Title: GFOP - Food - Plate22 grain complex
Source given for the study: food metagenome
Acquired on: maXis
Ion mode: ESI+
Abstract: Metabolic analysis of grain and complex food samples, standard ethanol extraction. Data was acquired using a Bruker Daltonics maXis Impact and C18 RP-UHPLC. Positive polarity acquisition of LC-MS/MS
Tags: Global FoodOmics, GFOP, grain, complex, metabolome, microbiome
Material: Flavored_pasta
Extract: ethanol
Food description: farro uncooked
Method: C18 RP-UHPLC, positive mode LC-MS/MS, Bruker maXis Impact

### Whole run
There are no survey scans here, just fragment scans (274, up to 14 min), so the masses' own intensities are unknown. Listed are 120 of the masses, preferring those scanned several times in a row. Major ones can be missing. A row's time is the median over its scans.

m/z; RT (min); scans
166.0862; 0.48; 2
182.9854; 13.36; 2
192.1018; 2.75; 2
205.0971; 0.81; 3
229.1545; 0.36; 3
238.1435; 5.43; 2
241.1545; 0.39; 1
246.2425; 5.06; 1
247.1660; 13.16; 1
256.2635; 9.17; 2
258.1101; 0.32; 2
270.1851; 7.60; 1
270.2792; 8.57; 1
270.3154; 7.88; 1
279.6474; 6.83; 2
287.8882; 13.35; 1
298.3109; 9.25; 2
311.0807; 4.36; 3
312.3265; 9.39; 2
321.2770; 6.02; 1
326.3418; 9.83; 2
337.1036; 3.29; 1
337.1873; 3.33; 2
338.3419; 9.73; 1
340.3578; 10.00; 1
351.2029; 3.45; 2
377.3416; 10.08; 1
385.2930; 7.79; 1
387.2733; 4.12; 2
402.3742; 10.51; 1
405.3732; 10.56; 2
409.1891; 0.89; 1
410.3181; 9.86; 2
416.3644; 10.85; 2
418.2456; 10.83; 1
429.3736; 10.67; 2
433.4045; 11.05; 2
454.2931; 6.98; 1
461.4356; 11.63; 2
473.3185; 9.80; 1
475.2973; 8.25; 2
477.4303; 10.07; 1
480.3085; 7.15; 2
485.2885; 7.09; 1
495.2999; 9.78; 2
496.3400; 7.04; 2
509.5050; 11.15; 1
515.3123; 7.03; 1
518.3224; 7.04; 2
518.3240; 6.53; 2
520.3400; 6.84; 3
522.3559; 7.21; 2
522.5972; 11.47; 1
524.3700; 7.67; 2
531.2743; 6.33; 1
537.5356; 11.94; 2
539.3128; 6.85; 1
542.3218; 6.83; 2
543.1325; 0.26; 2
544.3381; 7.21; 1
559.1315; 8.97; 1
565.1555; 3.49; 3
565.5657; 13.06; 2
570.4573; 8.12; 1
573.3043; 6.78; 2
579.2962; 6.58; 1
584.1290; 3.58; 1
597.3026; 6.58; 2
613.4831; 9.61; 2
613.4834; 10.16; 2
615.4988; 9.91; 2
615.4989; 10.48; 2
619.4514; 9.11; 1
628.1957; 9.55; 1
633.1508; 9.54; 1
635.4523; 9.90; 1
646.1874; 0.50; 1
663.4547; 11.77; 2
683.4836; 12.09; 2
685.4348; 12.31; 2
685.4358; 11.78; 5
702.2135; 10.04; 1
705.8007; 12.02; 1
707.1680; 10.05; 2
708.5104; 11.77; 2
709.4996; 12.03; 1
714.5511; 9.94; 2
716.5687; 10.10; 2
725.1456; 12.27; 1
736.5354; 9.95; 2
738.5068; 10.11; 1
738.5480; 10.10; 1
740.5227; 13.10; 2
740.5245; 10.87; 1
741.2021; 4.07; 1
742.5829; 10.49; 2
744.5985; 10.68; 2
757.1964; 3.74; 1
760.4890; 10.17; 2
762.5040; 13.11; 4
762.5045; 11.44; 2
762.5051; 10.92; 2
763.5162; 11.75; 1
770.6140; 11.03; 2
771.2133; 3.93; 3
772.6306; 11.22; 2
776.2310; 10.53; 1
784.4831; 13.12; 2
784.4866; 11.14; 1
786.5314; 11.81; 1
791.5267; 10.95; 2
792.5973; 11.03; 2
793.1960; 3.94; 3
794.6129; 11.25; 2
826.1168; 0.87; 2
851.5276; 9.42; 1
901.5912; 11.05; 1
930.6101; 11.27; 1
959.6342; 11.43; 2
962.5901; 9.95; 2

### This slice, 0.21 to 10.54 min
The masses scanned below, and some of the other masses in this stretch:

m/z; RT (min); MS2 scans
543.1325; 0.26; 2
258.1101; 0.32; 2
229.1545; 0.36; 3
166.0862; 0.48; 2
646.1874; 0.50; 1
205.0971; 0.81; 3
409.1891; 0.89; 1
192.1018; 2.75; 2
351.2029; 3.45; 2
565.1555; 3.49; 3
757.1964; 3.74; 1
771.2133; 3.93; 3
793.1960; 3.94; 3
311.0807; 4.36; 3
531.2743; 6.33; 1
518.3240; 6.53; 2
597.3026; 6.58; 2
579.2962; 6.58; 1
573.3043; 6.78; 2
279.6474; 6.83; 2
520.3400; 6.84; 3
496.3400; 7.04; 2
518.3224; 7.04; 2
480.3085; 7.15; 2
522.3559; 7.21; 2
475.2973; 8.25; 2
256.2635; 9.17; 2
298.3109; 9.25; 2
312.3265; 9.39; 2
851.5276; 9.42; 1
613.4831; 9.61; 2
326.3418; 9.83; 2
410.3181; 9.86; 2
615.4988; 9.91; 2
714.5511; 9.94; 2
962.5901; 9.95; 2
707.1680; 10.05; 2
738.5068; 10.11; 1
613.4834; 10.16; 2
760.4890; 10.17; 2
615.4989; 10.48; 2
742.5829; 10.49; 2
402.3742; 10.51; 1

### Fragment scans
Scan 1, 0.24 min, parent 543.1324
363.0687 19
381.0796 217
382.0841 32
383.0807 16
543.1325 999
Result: Tentative composition C21H28NaO15+.
Fragment ions: 363.0687: C15H16NaO9+; 381.0796: C15H18NaO10+; 383.0807: C11H20NaO13+; 543.1325: C21H28NaO15+ (precursor)

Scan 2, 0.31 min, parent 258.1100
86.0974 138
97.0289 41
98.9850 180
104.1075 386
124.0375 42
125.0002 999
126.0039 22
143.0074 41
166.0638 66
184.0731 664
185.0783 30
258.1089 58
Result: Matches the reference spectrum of Glycero-3-phosphocholine. Formula C8H20NO6P, ion [M+H]+, structure C[N+](C)(C)CCOP(=O)([O-])OCC(O)CO. Regioisomers cannot be ruled out by MS2.
Fragment ions: 86.0974: C5H12N+; 98.9850: H4O4P+; 104.1075: C5H14NO+ choline; 125.0002: C2H6O4P+; 166.0638: C5H13NO3P+ (piece *P(=O)([O-])OCC[N+](C)(C)C); 184.0731: C5H15NO4P+ phosphocholine head group; 258.1089: C8H21NO6P+ (precursor)

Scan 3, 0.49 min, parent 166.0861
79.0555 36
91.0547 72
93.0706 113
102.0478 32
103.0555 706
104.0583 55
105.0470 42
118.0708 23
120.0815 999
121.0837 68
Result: C9H11NO2, seen as [M+H]+. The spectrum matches Phenylalanine, NC(Cc1ccccc1)C(=O)O (MSI level 2). Isomers are not excluded.
Fragment ions: 91.0547: C7H7+ benzyl/tropylium; 93.0706: C7H9+ (piece *Cc1ccccc1); 103.0555: C8H7+ loss of CH5NO2; 120.0815: C8H10N+ phenylalanine immonium

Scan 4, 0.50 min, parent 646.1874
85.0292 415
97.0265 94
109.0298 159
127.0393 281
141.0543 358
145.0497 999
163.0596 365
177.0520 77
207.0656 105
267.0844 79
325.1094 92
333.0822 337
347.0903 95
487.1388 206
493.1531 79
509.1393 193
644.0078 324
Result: By mass alone: 127.0393 C6H7O3+, 85.0292 C4H5O2+. Formula: undetermined. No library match.

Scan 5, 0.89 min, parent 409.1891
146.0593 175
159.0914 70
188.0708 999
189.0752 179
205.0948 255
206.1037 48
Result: Ion formula C22H25N4O4+; adduct and structure open.
Fragment ions: 146.0593: C7H6N4+•; 159.0914: C10H11N2+; 188.0708: C11H10NO2+; 205.0948: C6H13N4O4+

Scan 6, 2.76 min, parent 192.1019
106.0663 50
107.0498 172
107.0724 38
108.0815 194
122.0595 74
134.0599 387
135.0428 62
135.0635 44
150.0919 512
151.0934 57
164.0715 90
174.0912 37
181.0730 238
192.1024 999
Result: Ion formula C11H14NO2+; adduct and structure open.
Fragment ions: 106.0663: C7H8N+ loss of C4H6O2; 107.0498: C7H7O+ loss of C4H7NO; 108.0815: C7H10N+ loss of C4H4O2; 122.0595: C7H8NO+ loss of C4H6O; 134.0599: C8H8NO+ loss of C3H6O; 150.0919: C9H12NO+ loss of C2H2O; 164.0715: C9H10NO2+ loss of C2H4; 174.0912: C11H12NO+ loss of H2O; 192.1024: C11H14NO2+ (precursor)

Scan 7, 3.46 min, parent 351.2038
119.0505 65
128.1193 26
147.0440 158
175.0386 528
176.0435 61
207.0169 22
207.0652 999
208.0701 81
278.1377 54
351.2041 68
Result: Likely formula C17H26N4O4 ([M+H]+, ion C17H27N4O4+). Likely class: Cinnamic acids and derivatives.
Fragment ions: 119.0505: C8H7O+; 147.0440: C9H7O2+; 207.0652: C11H11O4+; 351.2041: C17H27N4O4+ (precursor)
Possible structures for C17H26N4O4 [M+H]+ (probability): 0.11 CNC(=N)NCCCCNC(=O)C=Cc1cc(OC)c(O)c(OC)c1 (in silico); 0.89 not listed

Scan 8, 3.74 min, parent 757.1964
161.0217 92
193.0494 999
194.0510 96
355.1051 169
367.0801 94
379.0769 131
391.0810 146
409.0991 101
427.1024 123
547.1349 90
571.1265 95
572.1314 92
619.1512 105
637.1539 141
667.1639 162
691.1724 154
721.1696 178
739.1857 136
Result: Ion C34H41BrF3N2O9+; neutral C34H40BrF3N2O9, RDBE 14; structure open.
Fragment ions: 193.0494: C10H9O4+; 721.1696: C34H38BrF2NO9+•; 739.1857: C34H39BrF3N2O8+ loss of H2O

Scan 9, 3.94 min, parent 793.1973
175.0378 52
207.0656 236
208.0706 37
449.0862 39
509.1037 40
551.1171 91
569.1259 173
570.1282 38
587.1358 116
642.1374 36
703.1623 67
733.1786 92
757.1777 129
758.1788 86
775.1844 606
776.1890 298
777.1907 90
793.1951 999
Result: Tentatively COc1cc(C=CC(=O)OC2C(c3c(O)c(C4OC(CO)C(O)C(O)C4O)c4oc(-c5ccc(O)cc5)cc(=O)c4c3O)OCC(O)C2O)cc(OC)c1O or a related isomer (C37H38O18, [M+Na]+). Likely class: Flavonoids.
Fragment ions: 175.0378: C8H8NaO3+; 207.0656: C11H11O4+; 449.0862: C22H18NaO9+; 551.1171: C26H24NaO12+; 587.1358: C35H23O9+; 775.1844: C37H36NaO17+ loss of H2O; 793.1951: C37H38NaO18+ (precursor)

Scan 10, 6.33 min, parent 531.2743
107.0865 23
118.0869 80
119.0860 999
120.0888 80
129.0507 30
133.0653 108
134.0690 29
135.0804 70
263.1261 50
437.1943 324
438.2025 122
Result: By mass alone: 119.0860 C9H11+, 118.0869 C5H12NO2+. Formula: undetermined. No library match.

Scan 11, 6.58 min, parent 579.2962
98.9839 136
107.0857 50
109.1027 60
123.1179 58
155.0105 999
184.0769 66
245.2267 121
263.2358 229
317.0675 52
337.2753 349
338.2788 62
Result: Tentatively the lipid LPI 18:2 (C27H49O12P, [M+H-H2O]+).
Fragment ions: 98.9839: H4O4P+; 107.0857: C8H11+; 123.1179: C9H15+; 155.0105: C3H8O5P+; 245.2267: C18H29+; 317.0675: C16H13O7+; 337.2753: C21H37O3+

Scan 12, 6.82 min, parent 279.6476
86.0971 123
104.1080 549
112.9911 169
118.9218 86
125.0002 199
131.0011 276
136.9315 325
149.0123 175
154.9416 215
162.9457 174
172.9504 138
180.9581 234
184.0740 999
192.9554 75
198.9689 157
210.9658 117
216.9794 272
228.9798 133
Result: Formula: undetermined. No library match.

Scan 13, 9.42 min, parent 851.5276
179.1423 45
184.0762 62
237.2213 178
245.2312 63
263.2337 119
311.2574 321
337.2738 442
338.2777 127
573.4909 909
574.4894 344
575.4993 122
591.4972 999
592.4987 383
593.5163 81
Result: Tentative composition C43H80O14P+.
Fragment ions: 237.2213: C16H29O+; 337.2738: C21H37O3+; 573.4909: C37H65O4+; 593.5163: C37H69O5+

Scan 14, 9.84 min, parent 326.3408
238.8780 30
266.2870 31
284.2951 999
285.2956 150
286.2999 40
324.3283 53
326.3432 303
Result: Likely formula C21H43NO ([M+H]+, ion C21H44NO+).
Fragment ions: 284.2951: C18H38NO+ loss of C3H6; 326.3432: C21H44NO+ (precursor)
Possible structures for C21H43NO [M+H]+ (probability): 0.22 N-propan-2-yloctadecanamide, CCCCCCCCCCCCCCCCCC(=O)NC(C)C; 0.78 not listed

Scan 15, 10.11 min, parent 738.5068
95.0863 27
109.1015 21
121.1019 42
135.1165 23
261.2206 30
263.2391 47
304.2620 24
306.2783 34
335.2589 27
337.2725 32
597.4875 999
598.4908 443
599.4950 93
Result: Level 3: PE 36:5 | C41H72NO8P | [M+H]+.
Fragment ions: 121.1019: C9H13+

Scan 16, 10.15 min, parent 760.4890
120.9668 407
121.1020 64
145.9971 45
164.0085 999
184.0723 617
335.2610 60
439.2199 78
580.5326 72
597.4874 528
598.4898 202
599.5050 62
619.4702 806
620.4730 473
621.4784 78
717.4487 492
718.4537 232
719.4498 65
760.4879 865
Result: Appears at about the same time as scan 15, and the two masses fit one molecule, C41H72NO8P, as [M+H]+ there and [M+Na]+ here. So this ion is probably C41H72NNaO8P+.

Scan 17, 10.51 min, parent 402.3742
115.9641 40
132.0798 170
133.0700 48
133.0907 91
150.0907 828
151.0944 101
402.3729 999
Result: Tentative composition C27H48NO+. This scan alone may not settle the call.

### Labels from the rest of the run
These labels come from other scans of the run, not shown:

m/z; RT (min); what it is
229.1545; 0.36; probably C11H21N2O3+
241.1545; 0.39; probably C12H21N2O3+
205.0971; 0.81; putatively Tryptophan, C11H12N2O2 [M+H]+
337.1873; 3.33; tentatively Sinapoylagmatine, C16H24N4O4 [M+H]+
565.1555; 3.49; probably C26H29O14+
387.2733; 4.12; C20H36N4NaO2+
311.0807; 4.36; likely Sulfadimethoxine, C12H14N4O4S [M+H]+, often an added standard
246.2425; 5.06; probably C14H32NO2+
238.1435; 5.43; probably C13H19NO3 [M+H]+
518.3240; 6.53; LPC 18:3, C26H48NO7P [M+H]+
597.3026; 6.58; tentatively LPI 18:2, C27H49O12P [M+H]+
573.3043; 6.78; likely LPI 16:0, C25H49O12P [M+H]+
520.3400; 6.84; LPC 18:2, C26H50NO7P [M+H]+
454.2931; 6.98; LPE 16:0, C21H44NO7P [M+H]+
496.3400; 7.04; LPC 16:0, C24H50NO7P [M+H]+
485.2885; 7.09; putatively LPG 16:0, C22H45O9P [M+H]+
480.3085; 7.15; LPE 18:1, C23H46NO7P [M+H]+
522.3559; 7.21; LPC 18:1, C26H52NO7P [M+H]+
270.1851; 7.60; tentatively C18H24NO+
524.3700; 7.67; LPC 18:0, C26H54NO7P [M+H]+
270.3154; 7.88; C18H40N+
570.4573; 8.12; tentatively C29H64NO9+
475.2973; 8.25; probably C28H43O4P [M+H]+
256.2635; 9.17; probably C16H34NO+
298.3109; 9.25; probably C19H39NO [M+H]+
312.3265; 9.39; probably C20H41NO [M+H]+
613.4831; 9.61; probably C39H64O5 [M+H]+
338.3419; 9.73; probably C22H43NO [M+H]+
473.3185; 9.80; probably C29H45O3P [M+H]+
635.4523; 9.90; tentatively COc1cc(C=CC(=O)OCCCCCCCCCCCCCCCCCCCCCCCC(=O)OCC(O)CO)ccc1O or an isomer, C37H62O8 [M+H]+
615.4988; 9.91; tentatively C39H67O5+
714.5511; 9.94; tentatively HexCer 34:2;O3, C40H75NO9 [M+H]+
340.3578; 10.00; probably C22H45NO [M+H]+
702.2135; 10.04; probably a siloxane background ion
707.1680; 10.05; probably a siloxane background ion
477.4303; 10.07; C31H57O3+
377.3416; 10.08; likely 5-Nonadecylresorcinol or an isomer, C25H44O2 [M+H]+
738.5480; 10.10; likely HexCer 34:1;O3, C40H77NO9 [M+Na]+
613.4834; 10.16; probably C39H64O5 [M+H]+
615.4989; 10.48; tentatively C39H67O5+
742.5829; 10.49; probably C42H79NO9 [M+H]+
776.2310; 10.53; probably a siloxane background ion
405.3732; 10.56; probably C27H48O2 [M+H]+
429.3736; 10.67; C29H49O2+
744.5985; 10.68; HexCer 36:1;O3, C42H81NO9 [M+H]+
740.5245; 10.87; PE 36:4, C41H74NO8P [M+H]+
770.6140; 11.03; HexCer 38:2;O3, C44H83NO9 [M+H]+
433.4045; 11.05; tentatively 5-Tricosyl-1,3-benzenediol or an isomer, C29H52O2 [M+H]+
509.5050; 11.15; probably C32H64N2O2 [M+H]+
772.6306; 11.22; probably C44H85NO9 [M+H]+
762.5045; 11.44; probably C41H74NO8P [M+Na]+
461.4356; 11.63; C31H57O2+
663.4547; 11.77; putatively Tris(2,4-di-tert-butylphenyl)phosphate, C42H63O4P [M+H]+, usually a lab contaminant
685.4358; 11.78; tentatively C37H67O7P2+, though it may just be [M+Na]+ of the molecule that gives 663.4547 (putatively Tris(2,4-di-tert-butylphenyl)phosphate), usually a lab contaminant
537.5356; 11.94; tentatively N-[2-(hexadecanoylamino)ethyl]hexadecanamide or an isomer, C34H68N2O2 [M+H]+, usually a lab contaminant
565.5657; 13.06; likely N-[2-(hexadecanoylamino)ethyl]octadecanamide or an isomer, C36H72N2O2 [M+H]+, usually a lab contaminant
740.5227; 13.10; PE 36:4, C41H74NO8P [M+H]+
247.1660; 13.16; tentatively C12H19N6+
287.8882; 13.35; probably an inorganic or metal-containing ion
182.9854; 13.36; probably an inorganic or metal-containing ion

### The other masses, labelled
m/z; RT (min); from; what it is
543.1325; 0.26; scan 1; tentatively C21H28NaO15+
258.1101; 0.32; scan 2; putatively Glycero-3-phosphocholine, C8H20NO6P [M+H]+
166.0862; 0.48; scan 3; putatively Phenylalanine, C9H11NO2 [M+H]+
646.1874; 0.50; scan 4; unknown
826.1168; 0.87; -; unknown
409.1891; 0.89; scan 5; C22H25N4O4+
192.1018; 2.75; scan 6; C11H14NO2+
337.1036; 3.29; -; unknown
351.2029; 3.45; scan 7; probably C17H26N4O4 [M+H]+
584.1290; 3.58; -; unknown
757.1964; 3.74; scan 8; C34H41BrF3N2O9+
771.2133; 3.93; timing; probably [M+H]+ of the molecule that gives 793.1960 (C37H38O18)
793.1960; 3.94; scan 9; tentatively COc1cc(C=CC(=O)OC2C(c3c(O)c(C4OC(CO)C(O)C(O)C4O)c4oc(-c5ccc(O)cc5)cc(=O)c4c3O)OCC(O)C2O)cc(OC)c1O or an isomer, C37H38O18 [M+Na]+
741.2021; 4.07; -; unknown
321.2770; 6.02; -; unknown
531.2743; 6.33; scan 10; unknown
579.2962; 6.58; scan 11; tentatively LPI 18:2, C27H49O12P [M+H-H2O]+
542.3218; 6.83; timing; probably [M+Na]+ of the molecule that gives 520.3400 (LPC 18:2)
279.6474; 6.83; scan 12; unknown
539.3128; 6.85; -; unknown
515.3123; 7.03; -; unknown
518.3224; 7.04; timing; probably [M+Na]+ of the molecule that gives 496.3400 (LPC 16:0)
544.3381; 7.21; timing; probably [M+Na]+ of the molecule that gives 522.3559 (LPC 18:1)
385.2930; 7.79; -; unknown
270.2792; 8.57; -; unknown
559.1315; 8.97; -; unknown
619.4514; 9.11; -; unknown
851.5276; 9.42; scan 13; tentatively C43H80O14P+
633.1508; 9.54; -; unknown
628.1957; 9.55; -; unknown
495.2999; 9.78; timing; probably [M+Na]+ of the molecule that gives 473.3185 (C29H45O3P)
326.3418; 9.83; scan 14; probably C21H43NO [M+H]+
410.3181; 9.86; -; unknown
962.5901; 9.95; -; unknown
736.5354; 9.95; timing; probably [M+Na]+ of the molecule that gives 714.5511 (tentatively HexCer 34:2;O3)
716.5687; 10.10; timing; probably [M+H]+ of the molecule that gives 738.5480 (likely HexCer 34:1;O3)
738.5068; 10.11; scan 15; PE 36:5, C41H72NO8P [M+H]+
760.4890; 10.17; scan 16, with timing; probably [M+Na]+ of the molecule that gives 738.5068 (PE 36:5)
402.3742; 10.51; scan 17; tentatively C27H48NO+
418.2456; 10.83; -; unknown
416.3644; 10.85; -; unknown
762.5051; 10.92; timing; probably [M+Na]+ of the molecule that gives 740.5245 (PE 36:4)
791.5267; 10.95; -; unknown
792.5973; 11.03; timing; probably [M+Na]+ of the molecule that gives 770.6140 (HexCer 38:2;O3)
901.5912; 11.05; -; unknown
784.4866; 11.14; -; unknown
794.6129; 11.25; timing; probably [M+Na]+ of the molecule that gives 772.6306 (C44H85NO9)
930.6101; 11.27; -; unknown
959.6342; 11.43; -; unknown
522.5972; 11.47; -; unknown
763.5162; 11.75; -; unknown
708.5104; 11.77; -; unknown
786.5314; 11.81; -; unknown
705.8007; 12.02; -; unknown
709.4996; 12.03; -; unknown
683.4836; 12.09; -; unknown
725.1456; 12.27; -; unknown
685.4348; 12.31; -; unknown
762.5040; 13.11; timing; probably [M+Na]+ of the molecule that gives 740.5227 (PE 36:4)
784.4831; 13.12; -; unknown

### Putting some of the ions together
- At 3.94 min, 2 masses probably come from one molecule, tentatively COc1cc(C=CC(=O)OC2C(c3c(O)c(C4OC(CO)C(O)C(O)C4O)c4oc(-c5ccc(O)cc5)cc(=O)c4c3O)OCC(O)C2O)cc(OC)c1O or an isomer (C37H38O18): 793.1960 [M+Na]+ and 771.2133 [M+H]+.
- At 6.84 min, 2 masses probably come from one molecule, LPC 18:2 (C26H50NO7P): 520.3400 [M+H]+ and 542.3218 [M+Na]+.
- At 7.04 min, 2 masses probably come from one molecule, LPC 16:0 (C24H50NO7P): 496.3400 [M+H]+ and 518.3224 [M+Na]+.
- At 7.21 min, 2 masses probably come from one molecule, LPC 18:1 (C26H52NO7P): 522.3559 [M+H]+ and 544.3381 [M+Na]+.
- At 9.80 min, 2 masses probably come from one molecule, C29H45O3P: 473.3185 [M+H]+ and 495.2999 [M+Na]+.
- At 9.94 min, 2 masses probably come from one molecule, tentatively HexCer 34:2;O3 (C40H75NO9): 714.5511 [M+H]+ and 736.5354 [M+Na]+.
- At 10.10 min, 2 masses probably come from one molecule, likely HexCer 34:1;O3 (C40H77NO9): 738.5480 [M+Na]+ and 716.5687 [M+H]+.
- At 10.11 min, 2 masses probably come from one molecule, PE 36:5 (C41H72NO8P): 738.5068 [M+H]+ and 760.4890 [M+Na]+.
- At 10.87 min, 2 masses probably come from one molecule, PE 36:4 (C41H74NO8P): 740.5245 [M+H]+ and 762.5051 [M+Na]+.
- At 11.03 min, 2 masses probably come from one molecule, HexCer 38:2;O3 (C44H83NO9): 770.6140 [M+H]+ and 792.5973 [M+Na]+.
- At 11.22 min, 2 masses probably come from one molecule, C44H85NO9: 772.6306 [M+H]+ and 794.6129 [M+Na]+.
- At 13.10 min, 2 masses probably come from one molecule, PE 36:4 (C41H74NO8P): 740.5227 [M+H]+ and 762.5040 [M+Na]+.